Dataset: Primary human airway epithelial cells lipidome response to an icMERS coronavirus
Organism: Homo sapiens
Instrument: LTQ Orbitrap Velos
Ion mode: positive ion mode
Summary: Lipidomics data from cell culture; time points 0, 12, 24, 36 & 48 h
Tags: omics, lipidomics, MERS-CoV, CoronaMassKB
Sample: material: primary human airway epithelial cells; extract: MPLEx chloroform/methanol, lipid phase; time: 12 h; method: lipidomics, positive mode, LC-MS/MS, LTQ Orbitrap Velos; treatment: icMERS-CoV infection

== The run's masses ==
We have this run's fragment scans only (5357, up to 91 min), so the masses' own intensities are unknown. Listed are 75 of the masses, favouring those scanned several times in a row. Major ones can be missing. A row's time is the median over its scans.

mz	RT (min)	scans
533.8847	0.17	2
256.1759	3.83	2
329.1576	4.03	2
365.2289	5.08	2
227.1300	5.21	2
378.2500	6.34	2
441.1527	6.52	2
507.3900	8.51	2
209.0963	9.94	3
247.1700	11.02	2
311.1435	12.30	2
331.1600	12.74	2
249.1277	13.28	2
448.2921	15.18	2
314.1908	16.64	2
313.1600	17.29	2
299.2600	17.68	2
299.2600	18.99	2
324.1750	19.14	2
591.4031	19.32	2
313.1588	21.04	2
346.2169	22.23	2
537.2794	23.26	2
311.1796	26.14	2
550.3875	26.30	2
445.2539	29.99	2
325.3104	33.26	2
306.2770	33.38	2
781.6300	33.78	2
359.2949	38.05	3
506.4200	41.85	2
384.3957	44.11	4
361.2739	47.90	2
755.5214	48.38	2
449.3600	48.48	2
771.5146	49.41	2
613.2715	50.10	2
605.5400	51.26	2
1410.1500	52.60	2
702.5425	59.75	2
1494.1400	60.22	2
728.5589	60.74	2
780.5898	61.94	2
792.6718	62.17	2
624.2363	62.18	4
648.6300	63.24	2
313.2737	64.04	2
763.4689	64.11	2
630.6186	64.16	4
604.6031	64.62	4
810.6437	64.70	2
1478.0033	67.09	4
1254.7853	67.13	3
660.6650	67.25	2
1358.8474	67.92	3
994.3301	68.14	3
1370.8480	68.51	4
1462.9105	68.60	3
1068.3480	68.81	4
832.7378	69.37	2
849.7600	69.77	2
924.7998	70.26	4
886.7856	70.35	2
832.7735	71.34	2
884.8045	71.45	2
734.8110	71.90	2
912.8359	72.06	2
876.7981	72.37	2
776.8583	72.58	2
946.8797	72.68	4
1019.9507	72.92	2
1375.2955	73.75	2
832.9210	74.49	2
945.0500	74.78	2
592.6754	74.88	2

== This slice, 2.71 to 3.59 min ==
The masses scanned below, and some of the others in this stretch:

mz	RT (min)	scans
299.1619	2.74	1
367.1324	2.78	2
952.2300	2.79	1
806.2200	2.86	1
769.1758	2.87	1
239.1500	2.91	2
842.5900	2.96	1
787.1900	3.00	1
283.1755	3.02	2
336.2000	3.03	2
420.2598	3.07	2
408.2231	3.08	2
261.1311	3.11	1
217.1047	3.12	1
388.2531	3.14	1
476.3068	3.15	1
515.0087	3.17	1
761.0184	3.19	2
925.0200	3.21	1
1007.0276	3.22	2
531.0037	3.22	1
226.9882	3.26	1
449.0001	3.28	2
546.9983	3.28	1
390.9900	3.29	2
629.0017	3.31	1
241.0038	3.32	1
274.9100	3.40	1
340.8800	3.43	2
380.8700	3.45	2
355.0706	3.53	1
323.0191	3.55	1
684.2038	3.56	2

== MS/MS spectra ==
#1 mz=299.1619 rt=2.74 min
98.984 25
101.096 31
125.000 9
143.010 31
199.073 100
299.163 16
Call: Tentatively Bis(2-butoxyethyl) hydrogen phosphate, CCCCOCCOP(=O)(O)OCCOCCCC or a related isomer (C12H27O6P, [M+H]+). Class: Organic phosphoric acids and derivatives.
Peak assignments: 299.163 = C12H28O6P+ (precursor) | 199.073 = C6H16O5P+ (loss of C6H12O) | 143.010 = C2H8O5P+ (loss of C10H20O) | 125.000 = C2H6O4P+ (loss of C10H22O2) | 101.096 = C6H13O+ (loss of C6H15O5P) | 98.984 = H4O4P+
Ranked candidates for C12H27O6P [M+H]+: 26% Bis(2-butoxyethyl) hydrogen phosphate, CCCCOCCOP(=O)(O)OCCOCCCC | 3% bis(1-butoxyethyl) hydrogen phosphate, CCCCOC(C)OP(=O)(O)OC(C)OCCCC | 71% none of these

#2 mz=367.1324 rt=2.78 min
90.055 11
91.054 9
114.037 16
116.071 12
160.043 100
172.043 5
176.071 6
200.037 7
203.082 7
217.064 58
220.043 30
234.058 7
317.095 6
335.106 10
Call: Likely COC(=O)C(NC(=O)Cc1ccccc1)C1NC(C(=O)O)C(C)(C)S1 (C17H22N2O5S, [M+H]+). Class: Carboxylic acids and derivatives.
Peak assignments: 335.106 = C16H19N2O4S+ (loss of CH4O) | 317.095 = C16H17N2O3S+ | 234.058 = C12H12NO2S+ (loss of C5H11NO3) | 220.043 = C11H10NO2S+ (loss of C6H13NO3) | 203.082 = C11H11N2O2+ (loss of C6H12O3S) | 200.037 = C8H10NO3S+ (loss of C9H13NO2) | 176.071 = C10H10NO2+ (loss of C7H13NO3S) | 172.043 = C7H10NO2S+ (loss of C10H13NO3) | 160.043 = C6H10NO2S+ from *C1NC(C(=O)O)C(C)(C)S1 | 116.071 = C5H10NO2+ | 114.037 = C5H8NS+ | 91.054 = C7H7+ benzyl/tropylium | 90.055 = C3H8NO2+
Ranked candidates for C17H22N2O5S [M+H]+: 72% COC(=O)C(NC(=O)Cc1ccccc1)C1NC(C(=O)O)C(C)(C)S1 | 28% none of these

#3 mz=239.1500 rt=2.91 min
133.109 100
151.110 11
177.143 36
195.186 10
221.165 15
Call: The ion is C10H23O6+. A better scan would help confirm this. Some main peaks are unassigned, so the spectrum may be mixed.

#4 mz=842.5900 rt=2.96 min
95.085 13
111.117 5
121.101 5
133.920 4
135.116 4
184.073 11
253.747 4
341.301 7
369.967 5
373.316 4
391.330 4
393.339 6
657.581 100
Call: PS 40:3, C46H84NO10P, [M+H]+; phosphatidylserine by its class-specific fragments.
Peak assignments: 657.581 = C43H77O4+ (loss of C3H8NO6P) | 121.101 = C9H13+ | 111.117 = C8H15+ | 95.085 = C7H11+

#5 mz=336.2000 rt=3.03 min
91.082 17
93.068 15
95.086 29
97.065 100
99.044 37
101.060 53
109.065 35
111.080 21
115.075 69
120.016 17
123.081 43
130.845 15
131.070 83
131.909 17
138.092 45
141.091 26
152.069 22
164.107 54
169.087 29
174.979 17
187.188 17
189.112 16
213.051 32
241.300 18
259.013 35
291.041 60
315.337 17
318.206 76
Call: By mass alone: 141.091 C8H13O2+, 138.092 C8H12NO+, 123.081 C8H11O+, 109.065 C7H9O+, 99.044 C5H7O2+, 97.065 C6H9O+, 95.086 C7H11+.

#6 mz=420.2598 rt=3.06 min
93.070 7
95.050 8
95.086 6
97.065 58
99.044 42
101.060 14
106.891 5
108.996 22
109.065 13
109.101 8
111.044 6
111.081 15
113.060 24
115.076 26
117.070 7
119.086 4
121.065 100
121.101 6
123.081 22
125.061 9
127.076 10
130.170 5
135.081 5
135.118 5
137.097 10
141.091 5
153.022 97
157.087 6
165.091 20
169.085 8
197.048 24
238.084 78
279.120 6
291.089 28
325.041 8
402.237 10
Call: Best ion formula, uncertain: C20H38NO8+.
Peak assignments: 169.085 = C9H13O3+ | 165.091 = C10H13O2+ | 157.087 = C8H13O3+ | 141.091 = C8H13O2+ | 137.097 = C9H13O+ | 135.118 = C10H15+ | 135.081 = C9H11O+ | 127.076 = C7H11O2+ | 125.061 = C7H9O2+ | 123.081 = C8H11O+ | 121.101 = C9H13+ | 121.065 = C8H9O+ | 119.086 = C9H11+ | 117.070 = C9H9+ | 115.076 = C6H11O2+ | 113.060 = C6H9O2+ | 111.081 = C7H11O+ | 111.044 = C6H7O2+ | 109.101 = C8H13+ | 109.065 = C7H9O+ | 101.060 = C5H9O2+ | 99.044 = C5H7O2+ | 97.065 = C6H9O+ | 95.086 = C7H11+ | 95.050 = C6H7O+ | 93.070 = C7H9+

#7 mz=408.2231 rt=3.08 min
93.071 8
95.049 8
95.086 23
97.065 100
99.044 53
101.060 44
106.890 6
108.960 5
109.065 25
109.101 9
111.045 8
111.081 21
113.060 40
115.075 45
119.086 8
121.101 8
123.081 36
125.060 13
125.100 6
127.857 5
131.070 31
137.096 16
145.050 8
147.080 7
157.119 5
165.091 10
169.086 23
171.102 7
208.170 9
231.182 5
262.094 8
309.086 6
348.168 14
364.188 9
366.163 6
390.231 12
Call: Formula candidates: C18H34NO9+, score 0.74; C19H38NO4S2+, score 0.11. The first would be C18H30O9 as [M+NH4]+. If C18H34NO9+: fragments: 262.094 C10H16NO7+, 208.170 C13H22NO+, 171.102 C9H15O3+, 169.086 C9H13O3+, 165.091 C10H13O2+, 147.080 C10H11O+, 145.050 C6H9O4+, 137.096 C9H13O+, 131.070 C6H11O3+, 125.060 C7H9O2+, 123.081 C8H11O+, 121.101 C9H13+, 119.086 C9H11+, 115.075 C6H11O2+, 113.060 C6H9O2+, 111.081 C7H11O+, 111.045 C6H7O2+, 109.101 C8H13+, 109.065 C7H9O+, 101.060 C5H9O2+, 99.044 C5H7O2+, 97.065 C6H9O+, 95.086 C7H11+, 95.049 C6H7O+, 93.071 C7H9+.

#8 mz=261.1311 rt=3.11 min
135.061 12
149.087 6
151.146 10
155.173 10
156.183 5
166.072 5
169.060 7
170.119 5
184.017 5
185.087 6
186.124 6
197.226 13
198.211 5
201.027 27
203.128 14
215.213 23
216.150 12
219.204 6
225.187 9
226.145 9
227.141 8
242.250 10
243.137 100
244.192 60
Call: Best ion formula, uncertain: C10H22NaO6+. Another ion of the same compound would help confirm this.

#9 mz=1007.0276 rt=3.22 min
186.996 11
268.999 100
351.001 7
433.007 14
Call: Likely salt cluster ion: C24H36O24Na13+.

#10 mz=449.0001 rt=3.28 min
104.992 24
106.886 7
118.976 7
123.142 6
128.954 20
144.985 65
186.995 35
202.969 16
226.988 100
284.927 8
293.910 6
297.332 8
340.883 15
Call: Reads as inorganic or metal-containing ion.

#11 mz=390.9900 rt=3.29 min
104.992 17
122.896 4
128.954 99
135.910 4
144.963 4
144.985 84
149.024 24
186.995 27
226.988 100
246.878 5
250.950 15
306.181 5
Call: Reads as inorganic or metal-containing ion.

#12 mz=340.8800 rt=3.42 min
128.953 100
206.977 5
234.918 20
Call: Reads as inorganic or metal-containing ion.

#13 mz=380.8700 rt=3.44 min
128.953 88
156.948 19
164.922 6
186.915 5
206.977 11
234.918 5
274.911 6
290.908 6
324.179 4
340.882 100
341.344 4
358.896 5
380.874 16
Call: Reads as inorganic or metal-containing ion.

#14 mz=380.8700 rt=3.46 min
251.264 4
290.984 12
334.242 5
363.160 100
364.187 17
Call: Reads as inorganic or metal-containing ion. A better scan would help confirm this.

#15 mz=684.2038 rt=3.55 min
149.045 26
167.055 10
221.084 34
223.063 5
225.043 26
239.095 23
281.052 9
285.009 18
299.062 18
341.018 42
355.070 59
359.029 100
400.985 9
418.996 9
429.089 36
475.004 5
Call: Reads as siloxane background ion.

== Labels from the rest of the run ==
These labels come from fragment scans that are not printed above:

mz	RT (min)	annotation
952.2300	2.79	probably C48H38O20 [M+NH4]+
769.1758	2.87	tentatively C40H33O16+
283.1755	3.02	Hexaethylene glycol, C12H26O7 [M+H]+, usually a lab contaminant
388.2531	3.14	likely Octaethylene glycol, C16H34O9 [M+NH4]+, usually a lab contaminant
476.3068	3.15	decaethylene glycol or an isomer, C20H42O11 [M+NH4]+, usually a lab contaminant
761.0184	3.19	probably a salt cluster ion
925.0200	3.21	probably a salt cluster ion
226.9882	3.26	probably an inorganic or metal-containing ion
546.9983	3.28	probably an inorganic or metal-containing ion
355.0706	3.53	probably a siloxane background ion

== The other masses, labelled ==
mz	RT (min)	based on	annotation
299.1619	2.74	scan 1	tentatively Bis(2-butoxyethyl) hydrogen phosphate or an isomer, C12H27O6P [M+H]+, usually a lab contaminant
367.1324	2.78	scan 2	likely COC(=O)C(NC(=O)Cc1ccccc1)C1NC(C(=O)O)C(C)(C)S1, C17H22N2O5S [M+H]+
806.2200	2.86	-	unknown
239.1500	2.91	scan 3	probably C10H23O6+ (the spectrum may be mixed)
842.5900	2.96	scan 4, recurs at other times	PS 40:3, C46H84NO10P [M+H]+ (perhaps background, or a peak's tail)
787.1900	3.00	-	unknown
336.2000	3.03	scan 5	unknown
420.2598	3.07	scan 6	tentatively C20H38NO8+
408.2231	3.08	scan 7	unknown
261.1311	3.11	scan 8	tentatively C10H22NaO6+
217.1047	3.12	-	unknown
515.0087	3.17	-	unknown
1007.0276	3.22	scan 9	probably a salt cluster ion
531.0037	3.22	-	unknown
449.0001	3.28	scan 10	probably an inorganic or metal-containing ion
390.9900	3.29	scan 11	probably an inorganic or metal-containing ion
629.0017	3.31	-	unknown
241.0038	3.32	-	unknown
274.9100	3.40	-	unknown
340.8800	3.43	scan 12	probably an inorganic or metal-containing ion
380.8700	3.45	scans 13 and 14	probably an inorganic or metal-containing ion
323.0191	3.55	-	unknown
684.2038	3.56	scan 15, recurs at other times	probably a siloxane background ion (perhaps background, or a peak's tail)